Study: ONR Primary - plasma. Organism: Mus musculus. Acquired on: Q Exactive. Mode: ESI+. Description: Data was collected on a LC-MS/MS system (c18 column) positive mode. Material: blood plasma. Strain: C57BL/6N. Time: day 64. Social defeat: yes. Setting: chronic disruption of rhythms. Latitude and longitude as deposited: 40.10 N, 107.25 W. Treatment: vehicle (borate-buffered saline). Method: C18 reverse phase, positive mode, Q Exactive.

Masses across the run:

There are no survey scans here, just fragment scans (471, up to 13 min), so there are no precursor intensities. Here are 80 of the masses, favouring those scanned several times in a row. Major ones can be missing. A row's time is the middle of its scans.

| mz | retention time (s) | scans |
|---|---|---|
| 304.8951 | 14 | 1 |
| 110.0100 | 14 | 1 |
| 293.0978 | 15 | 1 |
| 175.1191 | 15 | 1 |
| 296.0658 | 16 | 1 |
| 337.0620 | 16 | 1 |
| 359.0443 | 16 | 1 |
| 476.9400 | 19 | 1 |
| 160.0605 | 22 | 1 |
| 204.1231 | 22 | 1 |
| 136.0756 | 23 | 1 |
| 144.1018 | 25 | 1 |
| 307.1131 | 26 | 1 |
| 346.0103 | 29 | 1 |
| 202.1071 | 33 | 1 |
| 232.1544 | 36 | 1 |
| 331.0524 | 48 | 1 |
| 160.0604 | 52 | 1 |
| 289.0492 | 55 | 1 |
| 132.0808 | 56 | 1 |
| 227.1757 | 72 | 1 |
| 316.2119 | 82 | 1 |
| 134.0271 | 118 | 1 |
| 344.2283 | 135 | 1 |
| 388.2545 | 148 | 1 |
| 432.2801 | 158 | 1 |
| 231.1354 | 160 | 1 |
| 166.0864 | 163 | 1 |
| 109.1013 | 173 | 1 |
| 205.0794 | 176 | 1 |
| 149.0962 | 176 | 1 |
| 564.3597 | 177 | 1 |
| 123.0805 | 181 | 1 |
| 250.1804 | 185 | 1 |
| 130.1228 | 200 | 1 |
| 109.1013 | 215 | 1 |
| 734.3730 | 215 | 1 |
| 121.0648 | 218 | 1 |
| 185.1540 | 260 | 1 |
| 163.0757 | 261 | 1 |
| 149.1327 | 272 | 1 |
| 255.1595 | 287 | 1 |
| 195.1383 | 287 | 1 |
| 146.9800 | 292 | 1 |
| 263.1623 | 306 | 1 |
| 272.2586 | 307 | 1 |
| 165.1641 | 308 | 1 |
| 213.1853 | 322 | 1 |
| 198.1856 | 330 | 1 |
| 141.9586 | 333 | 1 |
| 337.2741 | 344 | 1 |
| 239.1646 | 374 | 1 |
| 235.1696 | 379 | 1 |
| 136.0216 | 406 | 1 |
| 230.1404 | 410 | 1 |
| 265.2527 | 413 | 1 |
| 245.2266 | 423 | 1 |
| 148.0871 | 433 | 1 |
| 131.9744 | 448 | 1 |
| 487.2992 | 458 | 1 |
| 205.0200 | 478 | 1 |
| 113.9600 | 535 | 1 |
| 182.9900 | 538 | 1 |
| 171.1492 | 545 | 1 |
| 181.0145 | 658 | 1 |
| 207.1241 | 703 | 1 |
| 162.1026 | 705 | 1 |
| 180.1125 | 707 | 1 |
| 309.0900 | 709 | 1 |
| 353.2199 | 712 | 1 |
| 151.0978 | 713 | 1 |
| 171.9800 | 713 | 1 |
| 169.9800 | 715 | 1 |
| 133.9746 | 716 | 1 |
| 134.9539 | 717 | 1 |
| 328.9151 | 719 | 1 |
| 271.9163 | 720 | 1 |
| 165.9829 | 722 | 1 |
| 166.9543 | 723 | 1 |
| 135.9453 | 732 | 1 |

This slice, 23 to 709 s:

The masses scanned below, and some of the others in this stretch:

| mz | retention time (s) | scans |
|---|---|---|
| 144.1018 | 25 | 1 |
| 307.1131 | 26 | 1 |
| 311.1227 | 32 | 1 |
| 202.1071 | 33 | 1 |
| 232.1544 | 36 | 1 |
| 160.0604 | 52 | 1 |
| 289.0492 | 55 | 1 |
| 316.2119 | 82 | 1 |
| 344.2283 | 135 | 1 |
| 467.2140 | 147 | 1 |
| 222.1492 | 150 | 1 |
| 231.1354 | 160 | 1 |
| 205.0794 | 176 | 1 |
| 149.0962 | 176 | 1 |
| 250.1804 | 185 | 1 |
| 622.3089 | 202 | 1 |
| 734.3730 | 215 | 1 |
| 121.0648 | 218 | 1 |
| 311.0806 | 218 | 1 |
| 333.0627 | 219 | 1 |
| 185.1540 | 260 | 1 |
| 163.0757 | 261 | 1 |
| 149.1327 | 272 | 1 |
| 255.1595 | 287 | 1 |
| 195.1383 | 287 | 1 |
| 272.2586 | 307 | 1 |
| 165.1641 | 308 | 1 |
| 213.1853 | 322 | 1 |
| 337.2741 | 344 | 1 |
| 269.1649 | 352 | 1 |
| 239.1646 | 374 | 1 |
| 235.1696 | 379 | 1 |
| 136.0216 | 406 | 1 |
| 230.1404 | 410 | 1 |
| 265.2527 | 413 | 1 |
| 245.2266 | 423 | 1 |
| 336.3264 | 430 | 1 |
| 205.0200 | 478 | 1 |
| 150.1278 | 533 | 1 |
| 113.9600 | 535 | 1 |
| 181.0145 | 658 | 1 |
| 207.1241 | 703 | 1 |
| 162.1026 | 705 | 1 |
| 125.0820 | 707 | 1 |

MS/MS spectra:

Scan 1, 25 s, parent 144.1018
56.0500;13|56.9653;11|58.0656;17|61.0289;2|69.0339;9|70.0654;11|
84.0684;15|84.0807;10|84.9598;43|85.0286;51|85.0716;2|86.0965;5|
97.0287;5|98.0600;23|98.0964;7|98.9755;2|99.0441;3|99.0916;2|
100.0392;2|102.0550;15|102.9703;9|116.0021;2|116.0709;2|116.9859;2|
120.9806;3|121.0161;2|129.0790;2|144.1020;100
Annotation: Ion formula C7H14NO2+; adduct and structure open. Confidence 0.91.
Assigned peaks:
144.1020: C7H14NO2+ precursor
102.0550: C4H8NO2+ loss of C3H6
99.0441: C5H7O2+ loss of C2H7N
98.0964: C6H12N+ loss of CH2O2
98.0600: C5H8NO+ loss of C2H6O
86.0965: C5H12N+ loss of C2H2O2
85.0286: C4H5O2+ loss of C3H9N
84.0807: C5H10N+ loss of C2H4O2
70.0654: C4H8N+ loss of C3H6O2
69.0339: C4H5O+ loss of C3H9NO
58.0656: C3H8N+ loss of C4H6O2
56.0500: C3H6N+ loss of C4H8O2

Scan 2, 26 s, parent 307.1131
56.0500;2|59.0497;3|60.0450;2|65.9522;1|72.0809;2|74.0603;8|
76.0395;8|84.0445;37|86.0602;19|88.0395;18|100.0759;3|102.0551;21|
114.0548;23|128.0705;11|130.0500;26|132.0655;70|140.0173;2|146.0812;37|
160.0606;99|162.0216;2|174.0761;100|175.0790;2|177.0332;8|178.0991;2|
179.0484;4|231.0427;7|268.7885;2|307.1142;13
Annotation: C11H19N2O8+; most likely C11H18N2O8 as [M+H]+. No structure assigned. Confidence 0.97.
Ranked candidates for C11H18N2O8 [M+H]+:
CC(C(=O)O)N(CCN(CC(=O)O)CC(=O)O)CC(=O)O 0.14
COC(=O)CN(CCN(CC(=O)O)CC(=O)O)CC(=O)O (in silico) 0.04
CC(CN(CC(=O)O)CC(=O)O)N(CC(=O)O)CC(=O)O 0.03
not listed 0.79
Assigned peaks:
307.1142: C11H19N2O8+ precursor
174.0761: C7H12NO4+ loss of C4H7NO4
160.0606: C6H10NO4+ loss of C5H9NO4
146.0812: C6H12NO3+ loss of C5H7NO5
132.0655: C5H10NO3+ loss of C6H9NO5
130.0500: C5H8NO3+ loss of C6H11NO5
128.0705: C6H10NO2+ loss of C5H9NO6
114.0548: C5H8NO2+ loss of C6H11NO6
102.0551: C4H8NO2+
88.0395: C3H6NO2+
86.0602: C4H8NO+
84.0445: C4H6NO+
76.0395: C2H6NO2+
74.0603: C3H8NO+

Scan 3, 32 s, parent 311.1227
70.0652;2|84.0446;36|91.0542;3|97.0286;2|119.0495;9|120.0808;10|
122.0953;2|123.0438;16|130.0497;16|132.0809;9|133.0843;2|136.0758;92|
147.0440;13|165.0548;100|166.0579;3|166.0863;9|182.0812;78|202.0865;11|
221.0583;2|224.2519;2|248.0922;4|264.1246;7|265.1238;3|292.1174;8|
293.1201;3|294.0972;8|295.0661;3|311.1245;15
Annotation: Level 2: Glutamyltyrosine | C14H18N2O6 | [M+H]+ | NC(CCC(=O)NC(Cc1ccc(O)cc1)C(=O)O)C(=O)O.
Assigned peaks:
311.1245: C14H19N2O6+ precursor
294.0972: C14H16NO6+ loss of NH3
248.0922: C13H14NO4+ loss of CH5NO2
202.0865: C12H12NO2+ loss of C2H7NO4
182.0812: C9H12NO3+ from *NC(Cc1ccc(O)cc1)C(=O)O
165.0548: C9H9O3+ from *C(Cc1ccc(O)cc1)C(=O)O
147.0440: C9H7O2+ loss of C5H12N2O4
136.0758: C8H10NO+ tyrosine immonium
130.0497: C5H8NO3+ from *C(=O)CCC(N)C(=O)O
123.0438: C7H7O2+ loss of C7H12N2O4
119.0495: C8H7O+ loss of C6H12N2O5
84.0446: C4H6NO+

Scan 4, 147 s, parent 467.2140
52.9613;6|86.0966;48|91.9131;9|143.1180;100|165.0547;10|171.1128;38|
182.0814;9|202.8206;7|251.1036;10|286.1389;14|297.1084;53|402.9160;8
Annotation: C21H31N4O8+; most likely C21H30N4O8 as [M+H]+. No structure assigned. Confidence 0.99. Class: Polypeptides.
Assigned peaks:
297.1084: C13H17N2O6+ loss of C8H14N2O2
286.1389: C12H20N3O5+ loss of C9H11NO3
251.1036: C12H15N2O4+
182.0814: C9H12NO3+
171.1128: C8H15N2O2+
165.0547: C9H9O3+
143.1180: C7H15N2O+
86.0966: C5H12N+

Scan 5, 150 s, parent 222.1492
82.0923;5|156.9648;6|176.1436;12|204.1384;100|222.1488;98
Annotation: Ion formula C13H20NO2+; adduct and structure open. Confidence 0.99.
Assigned peaks:
222.1488: C13H20NO2+ precursor
204.1384: C13H18NO+ loss of H2O
176.1436: C12H18N+ loss of CH2O2

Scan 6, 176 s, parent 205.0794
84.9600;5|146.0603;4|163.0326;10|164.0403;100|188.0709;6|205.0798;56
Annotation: C11H13N2S+; most likely C11H12N2S as [M+H]+. No structure assigned. Confidence 0.86.
Ranked candidates for C11H12N2S [M+H]+:
1-methyl-2-prop-2-enylsulfanylbenzimidazole, C=CCSc1nc2ccccc2n1C 0.07
6-methyl-2-prop-2-enylsulfanyl-1H-benzimidazole, C=CCSc1nc2ccc(C)cc2[nH]1 0.05
6-methyl-3-prop-2-enyl-1,3-benzothiazol-2-imine, C=CCn1c(=N)sc2cc(C)ccc21 0.03
not listed 0.85
Assigned peaks:
205.0798: C11H13N2S+ precursor
164.0403: C8H8N2S+•
163.0326: C8H7N2S+ loss of C3H6

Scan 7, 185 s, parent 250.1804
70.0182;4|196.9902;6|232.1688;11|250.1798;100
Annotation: Ion formula C15H24NO2+; adduct and structure open. Confidence 0.97.
Assigned peaks:
250.1798: C15H24NO2+ precursor
232.1688: C15H22NO+ loss of H2O

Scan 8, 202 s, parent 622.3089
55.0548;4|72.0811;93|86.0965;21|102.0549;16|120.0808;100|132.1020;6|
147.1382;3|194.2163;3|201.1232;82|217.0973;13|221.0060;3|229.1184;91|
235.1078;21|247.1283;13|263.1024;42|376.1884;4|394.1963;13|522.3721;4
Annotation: C29H44N5O10+; most likely C29H43N5O10 as [M+H]+. No structure assigned. Confidence 1.00. Class: Carboxylic acids and derivatives.
Assigned peaks:
394.1963: C19H28N3O6+
263.1024: C13H15N2O4+
247.1283: C10H19N2O5+
235.1078: C12H15N2O3+
229.1184: C10H17N2O4+
217.0973: C12H13N2O2+
201.1232: C9H17N2O3+
132.1020: C6H14NO2+
120.0808: C8H10N+
102.0549: C4H8NO2+
86.0965: C5H12N+
72.0811: C4H10N+
55.0548: C4H7+

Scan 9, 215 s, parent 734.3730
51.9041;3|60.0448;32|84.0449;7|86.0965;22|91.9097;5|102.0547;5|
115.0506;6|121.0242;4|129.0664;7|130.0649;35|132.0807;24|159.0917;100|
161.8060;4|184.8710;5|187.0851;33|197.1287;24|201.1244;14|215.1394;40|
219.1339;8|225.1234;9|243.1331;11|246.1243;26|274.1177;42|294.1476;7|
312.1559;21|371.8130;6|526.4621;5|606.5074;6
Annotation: C34H52N7O11+; most likely C34H51N7O11 as [M+H]+. No structure assigned. Confidence 0.98. Class: Polypeptides.
Assigned peaks:
246.1243: C13H16N3O2+
225.1234: C11H17N2O3+
219.1339: C9H19N2O4+
215.1394: C10H19N2O3+
201.1244: C9H17N2O3+
197.1287: C10H17N2O2+
187.0851: C9H9N5+•
159.0917: C10H11N2+
132.0807: C9H10N+
130.0649: C9H8N+
129.0664: C5H9N2O2+
121.0242: C2H5N2O4+
115.0506: C4H7N2O2+
102.0547: C4H8NO2+
86.0965: C5H12N+
84.0449: C4H6NO+
60.0448: C2H6NO+

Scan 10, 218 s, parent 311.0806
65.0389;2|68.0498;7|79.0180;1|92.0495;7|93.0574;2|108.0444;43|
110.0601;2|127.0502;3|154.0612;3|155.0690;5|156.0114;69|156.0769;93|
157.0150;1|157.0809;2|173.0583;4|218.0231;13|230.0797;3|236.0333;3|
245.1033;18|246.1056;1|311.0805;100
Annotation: Putatively Sulfadimethoxine (C12H14N4O4S, [M+H]+): COc1cc(NS(=O)(=O)c2ccc(N)cc2)nc(OC)n1.
Assigned peaks:
311.0805: C12H15N4O4S+ precursor
245.1033: C12H13N4O2+ loss of H2O2S
218.0231: C6H8N3O4S+ from *S(=O)(=O)Nc1cc(OC)nc(OC)n1
156.0769: C6H10N3O2+ from *Nc1cc(OC)nc(OC)n1
156.0114: C6H6NO2S+ from *S(=O)(=O)c1ccc(N)cc1
154.0612: C6H8N3O2+ from *Nc1cc(OC)nc(OC)n1
127.0502: C5H7N2O2+ loss of C7H8N2O2S
110.0601: C6H8NO+
108.0444: C6H6NO+
92.0495: C6H6N+ from *c1ccc(N)cc1
65.0389: C5H5+

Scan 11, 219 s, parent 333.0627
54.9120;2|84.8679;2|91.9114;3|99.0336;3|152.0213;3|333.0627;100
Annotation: Comes out with scan 10, and the two masses fit one molecule, C12H14N4O4S, as [M+H]+ there and [M+Na]+ here. So this ion is probably C12H14N4NaO4S+.

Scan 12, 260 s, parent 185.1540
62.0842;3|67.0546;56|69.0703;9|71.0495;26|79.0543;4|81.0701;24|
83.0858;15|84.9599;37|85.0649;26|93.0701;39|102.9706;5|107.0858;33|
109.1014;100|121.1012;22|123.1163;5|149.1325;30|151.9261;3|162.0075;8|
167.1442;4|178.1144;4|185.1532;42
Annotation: C11H21O2+; most likely C11H20O2 as [M+H]+. No structure assigned. Confidence 0.87.
Assigned peaks:
185.1532: C11H21O2+ precursor
149.1325: C11H17+ loss of 2 H2O
123.1163: C9H15+ loss of C2H6O2
121.1012: C9H13+
109.1014: C8H13+ loss of C3H8O2
107.0858: C8H11+
93.0701: C7H9+
85.0649: C5H9O+ loss of C6H12O
83.0858: C6H11+ loss of C5H10O2
81.0701: C6H9+ loss of C5H12O2
79.0543: C6H7+
71.0495: C4H7O+ loss of C7H14O
69.0703: C5H9+ loss of C6H12O2
67.0546: C5H7+ loss of C6H14O2

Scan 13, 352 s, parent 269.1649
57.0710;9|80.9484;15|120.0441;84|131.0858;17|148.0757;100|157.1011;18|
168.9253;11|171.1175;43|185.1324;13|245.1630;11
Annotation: [M+H]+ of C17H20N2O, probably 1,3-diethyldiphenylurea, CCN(C(=O)N(CC)c1ccccc1)c1ccccc1. Confidence 0.88. Class: Benzene and substituted derivatives.
Ranked candidates for C17H20N2O [M+H]+:
1,3-diethyldiphenylurea, CCN(C(=O)N(CC)c1ccccc1)c1ccccc1 0.88
not listed 0.12
Assigned peaks:
185.1324: C14H17+ loss of C3H4N2O
171.1175: C13H15+ loss of C4H6N2O
157.1011: C12H13+ loss of C5H8N2O
148.0757: C9H10NO+ from *C(=O)N(CC)c1ccccc1
131.0858: C10H11+ loss of C7H10N2O
120.0441: C7H6NO+ loss of C10H15N

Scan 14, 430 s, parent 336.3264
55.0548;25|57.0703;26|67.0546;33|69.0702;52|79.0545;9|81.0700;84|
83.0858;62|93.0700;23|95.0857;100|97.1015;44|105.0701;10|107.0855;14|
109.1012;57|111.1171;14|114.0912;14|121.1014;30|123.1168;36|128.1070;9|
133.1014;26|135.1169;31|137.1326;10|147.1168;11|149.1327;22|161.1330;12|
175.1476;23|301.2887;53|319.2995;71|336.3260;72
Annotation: A weak lead: FA 22:2 amide, C22H41NO, [M+H]+. Confidence 0.61.
Assigned peaks:
336.3260: C22H42NO+ precursor
319.2995: C22H39O+ loss of NH3
301.2887: C22H37+ loss of H2O + NH3
175.1476: C13H19+
161.1330: C12H17+
149.1327: C11H17+ loss of C11H25NO
147.1168: C11H15+
137.1326: C10H17+ loss of C12H25NO
135.1169: C10H15+
133.1014: C10H13+
128.1070: C7H14NO+
123.1168: C9H15+
121.1014: C9H13+
114.0912: C6H12NO+
111.1171: C8H15+
109.1012: C8H13+
107.0855: C8H11+
105.0701: C8H9+
97.1015: C7H13+
95.0857: C7H11+
93.0700: C7H9+
83.0858: C6H11+
81.0700: C6H9+
79.0545: C6H7+
69.0702: C5H9+
67.0546: C5H7+
57.0703: C4H9+
55.0548: C4H7+

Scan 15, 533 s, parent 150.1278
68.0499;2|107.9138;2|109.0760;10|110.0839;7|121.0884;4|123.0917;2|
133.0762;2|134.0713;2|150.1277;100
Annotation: Ion formula C10H16N+; adduct and structure open.

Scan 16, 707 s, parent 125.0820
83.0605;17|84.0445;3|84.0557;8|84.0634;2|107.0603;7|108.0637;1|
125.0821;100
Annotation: Ion formula C5H9N4+; adduct and structure open. Confidence 1.00.
Assigned peaks:
125.0821: C5H9N4+ precursor
84.0557: C3H6N3+ loss of C2H3N
83.0605: C4H7N2+ loss of CH2N2

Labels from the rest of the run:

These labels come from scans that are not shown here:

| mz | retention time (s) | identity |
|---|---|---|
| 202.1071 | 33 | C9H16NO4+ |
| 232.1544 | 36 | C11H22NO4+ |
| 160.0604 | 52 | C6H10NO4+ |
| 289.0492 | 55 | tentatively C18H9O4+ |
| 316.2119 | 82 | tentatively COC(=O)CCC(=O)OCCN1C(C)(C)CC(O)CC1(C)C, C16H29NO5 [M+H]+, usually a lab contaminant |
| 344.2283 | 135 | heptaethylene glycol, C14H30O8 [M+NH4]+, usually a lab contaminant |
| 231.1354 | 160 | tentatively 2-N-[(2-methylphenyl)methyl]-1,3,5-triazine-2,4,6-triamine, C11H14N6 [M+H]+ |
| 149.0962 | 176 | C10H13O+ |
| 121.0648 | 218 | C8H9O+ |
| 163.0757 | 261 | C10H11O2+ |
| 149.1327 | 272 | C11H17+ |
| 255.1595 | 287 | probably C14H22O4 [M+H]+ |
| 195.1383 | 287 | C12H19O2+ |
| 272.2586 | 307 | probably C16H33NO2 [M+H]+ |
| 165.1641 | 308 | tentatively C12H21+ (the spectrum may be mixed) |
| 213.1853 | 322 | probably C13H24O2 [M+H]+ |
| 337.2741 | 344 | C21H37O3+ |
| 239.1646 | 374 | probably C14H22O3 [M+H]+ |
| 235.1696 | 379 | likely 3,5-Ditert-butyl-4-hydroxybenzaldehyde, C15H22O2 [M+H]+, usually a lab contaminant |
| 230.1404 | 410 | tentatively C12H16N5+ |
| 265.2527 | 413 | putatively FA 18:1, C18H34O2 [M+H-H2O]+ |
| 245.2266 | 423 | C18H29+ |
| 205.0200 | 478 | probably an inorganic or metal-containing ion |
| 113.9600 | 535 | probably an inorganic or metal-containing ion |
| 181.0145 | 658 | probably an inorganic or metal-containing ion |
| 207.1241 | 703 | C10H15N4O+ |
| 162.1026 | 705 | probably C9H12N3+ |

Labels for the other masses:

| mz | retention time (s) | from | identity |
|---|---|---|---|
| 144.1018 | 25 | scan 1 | C7H14NO2+ |
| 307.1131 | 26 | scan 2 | probably C11H18N2O8 [M+H]+ |
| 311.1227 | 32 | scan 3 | putatively Glutamyltyrosine, C14H18N2O6 [M+H]+ |
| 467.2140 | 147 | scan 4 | probably C21H30N4O8 [M+H]+ |
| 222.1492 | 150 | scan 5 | C13H20NO2+ |
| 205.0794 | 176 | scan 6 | probably C11H12N2S [M+H]+ |
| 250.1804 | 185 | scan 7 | C15H24NO2+ |
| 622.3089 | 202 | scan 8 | probably C29H43N5O10 [M+H]+ |
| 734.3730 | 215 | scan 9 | probably C34H51N7O11 [M+H]+ |
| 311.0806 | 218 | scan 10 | putatively Sulfadimethoxine, C12H14N4O4S [M+H]+, often an added standard |
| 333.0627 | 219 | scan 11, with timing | probably [M+Na]+ of the molecule that gives 311.0806 (putatively Sulfadimethoxine), often an added standard |
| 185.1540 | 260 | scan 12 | probably C11H20O2 [M+H]+ |
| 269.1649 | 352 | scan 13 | likely 1,3-diethyldiphenylurea, C17H20N2O [M+H]+, usually a lab contaminant |
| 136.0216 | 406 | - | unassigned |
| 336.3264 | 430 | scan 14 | tentatively FA 22:2 amide, C22H41NO [M+H]+, usually a lab contaminant |
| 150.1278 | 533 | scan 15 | probably C10H16N+ |
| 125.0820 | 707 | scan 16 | C5H9N4+ |

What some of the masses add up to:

- At 218 s, 2 masses probably come from one molecule, putatively Sulfadimethoxine (C12H14N4O4S), often an added standard: 311.0806 [M+H]+ and 333.0627 [M+Na]+.